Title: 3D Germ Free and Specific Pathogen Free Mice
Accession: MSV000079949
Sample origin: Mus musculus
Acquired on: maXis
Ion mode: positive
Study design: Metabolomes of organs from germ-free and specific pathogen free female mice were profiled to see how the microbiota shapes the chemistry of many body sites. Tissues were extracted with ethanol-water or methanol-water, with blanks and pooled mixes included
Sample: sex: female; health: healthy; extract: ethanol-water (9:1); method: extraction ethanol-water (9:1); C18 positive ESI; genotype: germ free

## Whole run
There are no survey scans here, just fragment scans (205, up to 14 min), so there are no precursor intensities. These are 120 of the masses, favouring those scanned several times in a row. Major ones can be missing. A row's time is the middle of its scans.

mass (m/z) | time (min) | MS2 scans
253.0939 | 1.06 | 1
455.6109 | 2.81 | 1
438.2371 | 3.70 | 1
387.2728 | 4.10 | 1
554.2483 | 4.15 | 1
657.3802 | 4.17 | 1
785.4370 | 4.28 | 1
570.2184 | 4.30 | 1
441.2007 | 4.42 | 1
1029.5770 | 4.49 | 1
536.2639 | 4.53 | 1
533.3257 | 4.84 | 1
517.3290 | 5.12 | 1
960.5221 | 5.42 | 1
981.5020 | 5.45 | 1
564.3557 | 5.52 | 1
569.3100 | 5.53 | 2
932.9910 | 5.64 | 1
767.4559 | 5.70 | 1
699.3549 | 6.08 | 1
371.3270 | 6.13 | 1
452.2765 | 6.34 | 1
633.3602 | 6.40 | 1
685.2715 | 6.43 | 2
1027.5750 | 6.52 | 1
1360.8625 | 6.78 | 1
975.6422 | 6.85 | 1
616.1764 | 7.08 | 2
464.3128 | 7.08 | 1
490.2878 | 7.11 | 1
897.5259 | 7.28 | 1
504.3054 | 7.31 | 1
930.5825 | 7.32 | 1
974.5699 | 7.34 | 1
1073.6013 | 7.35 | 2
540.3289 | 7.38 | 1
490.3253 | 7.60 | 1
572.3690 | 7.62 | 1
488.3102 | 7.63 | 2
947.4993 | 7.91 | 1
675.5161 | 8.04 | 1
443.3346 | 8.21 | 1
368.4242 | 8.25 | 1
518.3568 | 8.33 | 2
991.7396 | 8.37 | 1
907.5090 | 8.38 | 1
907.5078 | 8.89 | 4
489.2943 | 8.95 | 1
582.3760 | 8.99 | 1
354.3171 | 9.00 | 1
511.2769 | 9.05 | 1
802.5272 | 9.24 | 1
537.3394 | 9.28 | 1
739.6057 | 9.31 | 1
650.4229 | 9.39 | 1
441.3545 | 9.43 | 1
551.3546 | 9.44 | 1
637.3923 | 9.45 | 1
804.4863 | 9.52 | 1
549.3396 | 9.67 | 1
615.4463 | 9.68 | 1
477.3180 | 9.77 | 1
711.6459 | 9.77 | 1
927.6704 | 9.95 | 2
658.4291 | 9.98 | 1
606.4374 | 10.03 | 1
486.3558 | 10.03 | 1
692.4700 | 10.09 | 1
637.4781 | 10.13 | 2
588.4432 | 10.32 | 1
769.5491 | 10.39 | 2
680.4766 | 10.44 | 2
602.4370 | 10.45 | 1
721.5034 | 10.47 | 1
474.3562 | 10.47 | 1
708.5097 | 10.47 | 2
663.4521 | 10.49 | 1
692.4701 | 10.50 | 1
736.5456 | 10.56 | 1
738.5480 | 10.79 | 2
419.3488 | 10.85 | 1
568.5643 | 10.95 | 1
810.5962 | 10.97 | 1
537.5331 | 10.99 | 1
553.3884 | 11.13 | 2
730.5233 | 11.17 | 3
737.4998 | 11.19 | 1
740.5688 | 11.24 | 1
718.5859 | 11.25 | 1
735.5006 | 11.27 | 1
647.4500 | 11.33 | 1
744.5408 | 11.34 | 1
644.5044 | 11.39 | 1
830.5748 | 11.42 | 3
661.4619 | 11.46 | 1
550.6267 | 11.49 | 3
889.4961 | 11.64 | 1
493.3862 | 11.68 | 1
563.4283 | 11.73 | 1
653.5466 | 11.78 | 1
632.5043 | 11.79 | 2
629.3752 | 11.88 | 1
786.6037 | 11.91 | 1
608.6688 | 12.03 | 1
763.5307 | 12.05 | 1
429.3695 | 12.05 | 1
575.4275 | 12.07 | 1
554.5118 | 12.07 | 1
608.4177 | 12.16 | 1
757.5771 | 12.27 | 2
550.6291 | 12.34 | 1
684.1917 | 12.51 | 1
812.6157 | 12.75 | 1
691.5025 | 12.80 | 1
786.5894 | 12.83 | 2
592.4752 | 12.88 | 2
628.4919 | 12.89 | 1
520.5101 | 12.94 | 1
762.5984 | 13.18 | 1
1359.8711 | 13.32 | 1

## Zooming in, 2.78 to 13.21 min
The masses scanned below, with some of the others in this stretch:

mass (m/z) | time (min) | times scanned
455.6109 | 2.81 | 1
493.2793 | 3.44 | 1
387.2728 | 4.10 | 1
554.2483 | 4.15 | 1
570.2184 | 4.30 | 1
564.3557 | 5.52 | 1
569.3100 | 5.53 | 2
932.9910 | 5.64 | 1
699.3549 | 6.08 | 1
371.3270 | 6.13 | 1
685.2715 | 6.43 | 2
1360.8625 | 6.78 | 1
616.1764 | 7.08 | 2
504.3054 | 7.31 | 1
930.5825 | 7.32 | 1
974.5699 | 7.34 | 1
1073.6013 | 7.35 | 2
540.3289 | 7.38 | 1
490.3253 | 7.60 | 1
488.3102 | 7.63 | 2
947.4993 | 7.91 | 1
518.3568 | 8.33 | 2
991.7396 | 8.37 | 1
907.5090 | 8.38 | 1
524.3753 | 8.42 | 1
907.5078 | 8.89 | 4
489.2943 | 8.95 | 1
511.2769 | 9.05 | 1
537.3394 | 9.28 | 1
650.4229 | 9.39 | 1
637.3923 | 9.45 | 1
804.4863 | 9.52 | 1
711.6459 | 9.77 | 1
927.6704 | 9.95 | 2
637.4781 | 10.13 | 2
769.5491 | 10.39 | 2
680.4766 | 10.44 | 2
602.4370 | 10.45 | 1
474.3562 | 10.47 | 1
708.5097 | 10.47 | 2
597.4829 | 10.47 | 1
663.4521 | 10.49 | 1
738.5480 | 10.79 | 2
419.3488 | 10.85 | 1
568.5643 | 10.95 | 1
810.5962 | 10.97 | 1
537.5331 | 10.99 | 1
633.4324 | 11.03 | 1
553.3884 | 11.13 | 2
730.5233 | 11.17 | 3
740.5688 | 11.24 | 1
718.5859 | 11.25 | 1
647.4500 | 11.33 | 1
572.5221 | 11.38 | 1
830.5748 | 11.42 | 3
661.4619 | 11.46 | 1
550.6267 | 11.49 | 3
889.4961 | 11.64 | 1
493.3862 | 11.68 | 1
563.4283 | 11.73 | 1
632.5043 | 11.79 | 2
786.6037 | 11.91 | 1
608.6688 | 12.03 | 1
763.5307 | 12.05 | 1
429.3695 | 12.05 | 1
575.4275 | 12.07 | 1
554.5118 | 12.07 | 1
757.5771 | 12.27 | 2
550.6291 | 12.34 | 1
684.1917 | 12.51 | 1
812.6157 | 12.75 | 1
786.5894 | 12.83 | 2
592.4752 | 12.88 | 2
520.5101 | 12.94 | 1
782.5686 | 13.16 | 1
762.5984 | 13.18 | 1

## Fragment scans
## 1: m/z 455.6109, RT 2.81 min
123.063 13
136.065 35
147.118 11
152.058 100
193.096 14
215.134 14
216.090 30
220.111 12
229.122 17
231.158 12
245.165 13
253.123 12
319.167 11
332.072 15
By mass alone: 147.118 C11H15+.

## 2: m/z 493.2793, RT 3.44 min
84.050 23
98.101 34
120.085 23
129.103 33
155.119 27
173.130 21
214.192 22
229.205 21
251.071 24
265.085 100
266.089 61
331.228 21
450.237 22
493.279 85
Mass differences fit C6H10O5 to 331.228. By mass alone: 129.103 C6H13N2O+.

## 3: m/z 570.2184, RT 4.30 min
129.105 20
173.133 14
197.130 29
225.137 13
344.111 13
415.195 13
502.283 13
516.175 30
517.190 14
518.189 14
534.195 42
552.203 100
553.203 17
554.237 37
By mass alone: 173.133 C13H17+.

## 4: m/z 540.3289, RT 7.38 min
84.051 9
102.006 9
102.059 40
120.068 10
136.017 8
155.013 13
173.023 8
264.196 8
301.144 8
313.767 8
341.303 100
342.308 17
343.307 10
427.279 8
Tentative composition C25H51NO9P+. Likely class: Glycerophospholipids.

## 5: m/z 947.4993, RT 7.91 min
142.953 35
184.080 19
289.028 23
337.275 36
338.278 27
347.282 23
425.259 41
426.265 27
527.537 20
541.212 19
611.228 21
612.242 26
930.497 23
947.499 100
[M+Na]+ of C45H82O15P2; a weak lead is CCCCCC=CCC=CCCCCCCCC(=O)OCC(O)COP(=O)(O)OCC(O)COP(=O)(O)OCC(O)COC(=O)CCCCCCCC=CCC=CCCCCC or something close to it. This ion alone may not settle the call.

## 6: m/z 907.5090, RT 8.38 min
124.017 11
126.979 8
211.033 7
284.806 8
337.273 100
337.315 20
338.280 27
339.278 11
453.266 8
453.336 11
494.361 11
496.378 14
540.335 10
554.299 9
Tentative composition C45H81O14P2+.

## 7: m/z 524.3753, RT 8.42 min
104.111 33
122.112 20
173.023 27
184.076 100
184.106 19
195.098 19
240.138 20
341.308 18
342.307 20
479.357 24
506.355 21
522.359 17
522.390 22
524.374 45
Mass differences fit CH3NO to 479.357.

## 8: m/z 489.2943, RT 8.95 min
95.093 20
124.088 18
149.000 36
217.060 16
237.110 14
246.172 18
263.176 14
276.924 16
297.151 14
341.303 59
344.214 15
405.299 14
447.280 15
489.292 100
Tentative composition C23H47NaO7P+. This ion alone may not settle the call.

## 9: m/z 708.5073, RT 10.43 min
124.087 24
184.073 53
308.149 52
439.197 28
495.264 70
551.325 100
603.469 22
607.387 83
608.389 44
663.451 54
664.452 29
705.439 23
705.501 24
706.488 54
Mass differences fit C2H7N to 663.451.

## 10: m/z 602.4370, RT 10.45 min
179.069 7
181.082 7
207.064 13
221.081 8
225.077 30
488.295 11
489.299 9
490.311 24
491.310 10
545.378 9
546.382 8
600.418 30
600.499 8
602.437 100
Tentative composition C34H61NNaO6+. This scan alone may not settle the call.

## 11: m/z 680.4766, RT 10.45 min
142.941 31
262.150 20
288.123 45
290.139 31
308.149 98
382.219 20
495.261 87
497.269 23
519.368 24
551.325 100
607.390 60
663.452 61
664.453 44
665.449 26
Mass differences fit NH3 to 663.452. Tentative composition C42H67NO4P+. This scan alone may not settle the call.

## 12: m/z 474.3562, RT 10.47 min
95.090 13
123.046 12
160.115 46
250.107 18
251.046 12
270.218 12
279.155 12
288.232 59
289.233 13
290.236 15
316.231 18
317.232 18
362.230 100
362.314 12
Tentative composition C29H48NO4+.

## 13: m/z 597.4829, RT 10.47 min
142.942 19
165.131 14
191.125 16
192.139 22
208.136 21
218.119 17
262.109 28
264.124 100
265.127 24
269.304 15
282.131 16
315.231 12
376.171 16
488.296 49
Tentative composition C34H65N2O6+. This ion alone may not settle the call.

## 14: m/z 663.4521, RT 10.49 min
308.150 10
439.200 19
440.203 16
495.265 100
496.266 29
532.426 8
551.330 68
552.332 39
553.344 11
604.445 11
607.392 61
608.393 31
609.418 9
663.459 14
Mass differences fit C4H8 to 607.392. Likely Tris(2,4-di-tert-butylphenyl)phosphate, CC(C)(C)c1ccc(OP(=O)(Oc2ccc(C(C)(C)C)cc2C(C)(C)C)Oc2ccc(C(C)(C)C)cc2C(C)(C)C)c(C(C)(C)C)c1 (C42H63O4P, [M+H]+).
Chance of each structure for C42H63O4P [M+H]+:
  77% Tris(2,4-di-tert-butylphenyl)phosphate, CC(C)(C)c1ccc(OP(=O)(Oc2ccc(C(C)(C)C)cc2C(C)(C)C)Oc2ccc(C(C)(C)C)cc2C(C)(C)C)c(C(C)(C)C)c1
  23% other

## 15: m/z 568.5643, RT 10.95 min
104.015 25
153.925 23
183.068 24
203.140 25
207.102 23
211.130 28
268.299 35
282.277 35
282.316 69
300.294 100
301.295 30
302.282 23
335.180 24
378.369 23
Tentative composition C36H74NO3+. Some main peaks are unassigned, so the spectrum may be mixed.

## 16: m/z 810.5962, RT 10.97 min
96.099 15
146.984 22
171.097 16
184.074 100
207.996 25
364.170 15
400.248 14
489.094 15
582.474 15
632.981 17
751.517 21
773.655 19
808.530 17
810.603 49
Tentative composition C46H85NO8P+. This ion alone may not settle the call.

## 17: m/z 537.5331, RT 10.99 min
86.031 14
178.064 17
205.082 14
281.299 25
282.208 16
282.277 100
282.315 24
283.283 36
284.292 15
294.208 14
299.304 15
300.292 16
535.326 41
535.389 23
Tentative composition C34H69N2O2+. This scan alone may not settle the call. Some main peaks are unassigned, so the spectrum may be mixed.

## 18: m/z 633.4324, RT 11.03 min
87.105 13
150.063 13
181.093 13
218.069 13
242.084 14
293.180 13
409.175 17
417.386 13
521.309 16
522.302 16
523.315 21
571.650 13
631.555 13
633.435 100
Tentative composition C35H62NaO8+. This scan alone may not settle the call. Some main peaks are unassigned, so the spectrum may be mixed.

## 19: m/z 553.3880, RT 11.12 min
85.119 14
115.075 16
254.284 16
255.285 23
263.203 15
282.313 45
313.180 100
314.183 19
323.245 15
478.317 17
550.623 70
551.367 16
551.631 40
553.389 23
Tentative composition C33H54NaO5+. This scan alone may not settle the call. Some main peaks are unassigned, so the spectrum may be mixed.

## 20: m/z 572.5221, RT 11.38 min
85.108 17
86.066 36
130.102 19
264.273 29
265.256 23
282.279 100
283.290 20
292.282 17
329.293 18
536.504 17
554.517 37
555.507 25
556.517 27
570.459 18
Tentatively the lipid Cer 34:0;O4 (C34H69NO5, [M+H]+). Some main peaks are unassigned, so the spectrum may be mixed.

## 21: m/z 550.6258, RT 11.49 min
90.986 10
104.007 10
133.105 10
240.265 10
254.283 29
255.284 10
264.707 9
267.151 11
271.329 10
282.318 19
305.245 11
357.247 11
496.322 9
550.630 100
Tentative composition C38H80N+. This scan alone may not settle the call.

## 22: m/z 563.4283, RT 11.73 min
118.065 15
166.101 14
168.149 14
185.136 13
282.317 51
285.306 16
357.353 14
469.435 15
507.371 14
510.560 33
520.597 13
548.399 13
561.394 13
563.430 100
By mass alone: 118.065 C8H8N+.

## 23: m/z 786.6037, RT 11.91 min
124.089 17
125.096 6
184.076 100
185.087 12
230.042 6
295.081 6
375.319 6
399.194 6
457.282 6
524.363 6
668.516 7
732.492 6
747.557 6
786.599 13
Tentative composition C44H85NO8P+. This scan alone may not settle the call.

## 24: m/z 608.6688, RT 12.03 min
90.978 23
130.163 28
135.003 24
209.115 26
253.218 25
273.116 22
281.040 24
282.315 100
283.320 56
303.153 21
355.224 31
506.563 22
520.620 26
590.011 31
Assigned product ions: 506.563 C35H72N+, 282.315 C19H40N+. Tentative composition C41H86NO+. Some main peaks are unassigned, so the spectrum may be mixed.

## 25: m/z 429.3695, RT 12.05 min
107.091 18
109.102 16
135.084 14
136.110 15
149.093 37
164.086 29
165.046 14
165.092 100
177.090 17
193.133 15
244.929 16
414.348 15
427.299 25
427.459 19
Tentative composition C29H49O2+. This scan alone may not settle the call. Some main peaks are unassigned, so the spectrum may be mixed.

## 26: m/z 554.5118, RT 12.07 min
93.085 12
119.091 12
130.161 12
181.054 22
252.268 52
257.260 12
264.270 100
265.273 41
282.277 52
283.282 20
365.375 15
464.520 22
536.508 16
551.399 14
Likely the lipid Cer 34:1;O3 (C34H67NO4, [M+H]+).

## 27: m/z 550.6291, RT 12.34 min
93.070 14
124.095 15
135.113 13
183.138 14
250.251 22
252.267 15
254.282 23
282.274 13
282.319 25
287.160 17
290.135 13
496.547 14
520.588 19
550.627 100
Tentative composition C38H80N+. Some main peaks are unassigned, so the spectrum may be mixed.

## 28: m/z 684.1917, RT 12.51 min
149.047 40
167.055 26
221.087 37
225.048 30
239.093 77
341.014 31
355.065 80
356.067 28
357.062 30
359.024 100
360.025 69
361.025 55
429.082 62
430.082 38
Tentative formulas, best first: C34H38NO10S2+ 0.12.

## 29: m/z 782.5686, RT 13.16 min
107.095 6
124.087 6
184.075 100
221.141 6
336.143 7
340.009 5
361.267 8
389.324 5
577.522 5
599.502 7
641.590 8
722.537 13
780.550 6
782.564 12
Fragments: 641.590 C43H77O3+, 184.075 C12H10NO+. Likely the lipid PC 36:4 (C44H80NO8P, [M+H]+).

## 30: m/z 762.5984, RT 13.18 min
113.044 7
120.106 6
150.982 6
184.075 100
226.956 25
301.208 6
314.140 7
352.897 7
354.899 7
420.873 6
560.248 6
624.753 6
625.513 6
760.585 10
Likely formula C42H84NO8P ([M+H]+, ion C42H85NO8P+).

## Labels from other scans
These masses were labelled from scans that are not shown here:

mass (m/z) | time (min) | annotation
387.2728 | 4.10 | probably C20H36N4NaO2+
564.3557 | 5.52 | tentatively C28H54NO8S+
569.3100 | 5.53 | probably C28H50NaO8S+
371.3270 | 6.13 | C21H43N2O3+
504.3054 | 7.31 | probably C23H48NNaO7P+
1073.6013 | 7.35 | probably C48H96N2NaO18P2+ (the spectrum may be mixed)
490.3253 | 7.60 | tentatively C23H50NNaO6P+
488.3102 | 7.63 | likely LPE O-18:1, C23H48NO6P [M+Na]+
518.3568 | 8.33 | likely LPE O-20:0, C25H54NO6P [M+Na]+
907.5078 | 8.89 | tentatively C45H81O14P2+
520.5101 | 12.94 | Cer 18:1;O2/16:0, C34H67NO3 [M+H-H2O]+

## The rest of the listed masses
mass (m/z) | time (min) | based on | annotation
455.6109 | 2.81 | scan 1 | unknown
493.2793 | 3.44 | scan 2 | unknown
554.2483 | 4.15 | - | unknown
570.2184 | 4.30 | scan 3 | unknown
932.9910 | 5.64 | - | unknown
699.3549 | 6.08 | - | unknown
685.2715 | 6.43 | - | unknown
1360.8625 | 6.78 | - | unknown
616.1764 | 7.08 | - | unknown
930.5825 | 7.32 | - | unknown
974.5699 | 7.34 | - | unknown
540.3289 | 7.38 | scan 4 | tentatively C25H51NO9P+
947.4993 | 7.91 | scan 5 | tentatively CCCCCC=CCC=CCCCCCCCC(=O)OCC(O)COP(=O)(O)OCC(O)COP(=O)(O)OCC(O)COC(=O)CCCCCCCC=CCC=CCCCCC or an isomer, C45H82O15P2 [M+Na]+
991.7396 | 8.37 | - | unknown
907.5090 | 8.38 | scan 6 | tentatively C45H81O14P2+
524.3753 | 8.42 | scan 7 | unknown
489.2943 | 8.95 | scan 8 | tentatively C23H47NaO7P+
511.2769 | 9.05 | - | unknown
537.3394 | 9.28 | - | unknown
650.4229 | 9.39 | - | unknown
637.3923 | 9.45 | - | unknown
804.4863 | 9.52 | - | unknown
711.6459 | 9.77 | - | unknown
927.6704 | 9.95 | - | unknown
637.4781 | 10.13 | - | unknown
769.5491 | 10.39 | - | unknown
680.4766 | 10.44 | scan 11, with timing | probably [M+NH4]+ of the molecule that gives 663.4521 (likely Tris(2,4-di-tert-butylphenyl)phosphate), usually a lab contaminant
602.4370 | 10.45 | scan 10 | tentatively C34H61NNaO6+
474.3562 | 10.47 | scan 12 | tentatively C29H48NO4+
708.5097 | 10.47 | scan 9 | unknown
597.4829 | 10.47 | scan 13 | tentatively C34H65N2O6+
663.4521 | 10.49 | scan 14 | likely Tris(2,4-di-tert-butylphenyl)phosphate, C42H63O4P [M+H]+, usually a lab contaminant
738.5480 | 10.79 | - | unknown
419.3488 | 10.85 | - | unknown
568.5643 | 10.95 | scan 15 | tentatively C36H74NO3+ (the spectrum may be mixed)
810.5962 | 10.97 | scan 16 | tentatively C46H85NO8P+
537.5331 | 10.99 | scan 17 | tentatively C34H69N2O2+ (the spectrum may be mixed)
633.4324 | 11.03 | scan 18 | tentatively C35H62NaO8+ (the spectrum may be mixed)
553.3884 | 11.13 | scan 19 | tentatively C33H54NaO5+ (the spectrum may be mixed)
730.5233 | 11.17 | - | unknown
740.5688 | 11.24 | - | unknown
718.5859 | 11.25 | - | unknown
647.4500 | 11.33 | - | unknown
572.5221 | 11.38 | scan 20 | tentatively Cer 34:0;O4, C34H69NO5 [M+H]+ (the spectrum may be mixed)
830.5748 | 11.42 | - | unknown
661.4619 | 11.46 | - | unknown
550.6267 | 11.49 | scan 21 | tentatively C38H80N+
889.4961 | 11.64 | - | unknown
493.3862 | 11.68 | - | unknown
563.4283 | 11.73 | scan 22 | unknown
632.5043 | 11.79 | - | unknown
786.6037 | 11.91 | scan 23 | tentatively C44H85NO8P+
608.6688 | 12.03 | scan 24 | tentatively C41H86NO+ (the spectrum may be mixed)
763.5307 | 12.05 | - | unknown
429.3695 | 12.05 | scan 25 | tentatively C29H49O2+ (the spectrum may be mixed)
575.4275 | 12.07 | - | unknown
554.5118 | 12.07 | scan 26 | likely Cer 34:1;O3, C34H67NO4 [M+H]+
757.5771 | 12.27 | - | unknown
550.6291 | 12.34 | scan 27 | tentatively C38H80N+ (the spectrum may be mixed)
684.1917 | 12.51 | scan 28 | unknown
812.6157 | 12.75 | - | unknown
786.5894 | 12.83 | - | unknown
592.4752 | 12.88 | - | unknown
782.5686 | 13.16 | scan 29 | likely PC 36:4, C44H80NO8P [M+H]+
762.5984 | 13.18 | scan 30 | probably C42H84NO8P [M+H]+

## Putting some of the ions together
- At 10.49 min, 2 masses probably come from one molecule, likely Tris(2,4-di-tert-butylphenyl)phosphate (C42H63O4P), usually a lab contaminant: 663.4521 [M+H]+ and 680.4766 [M+NH4]+.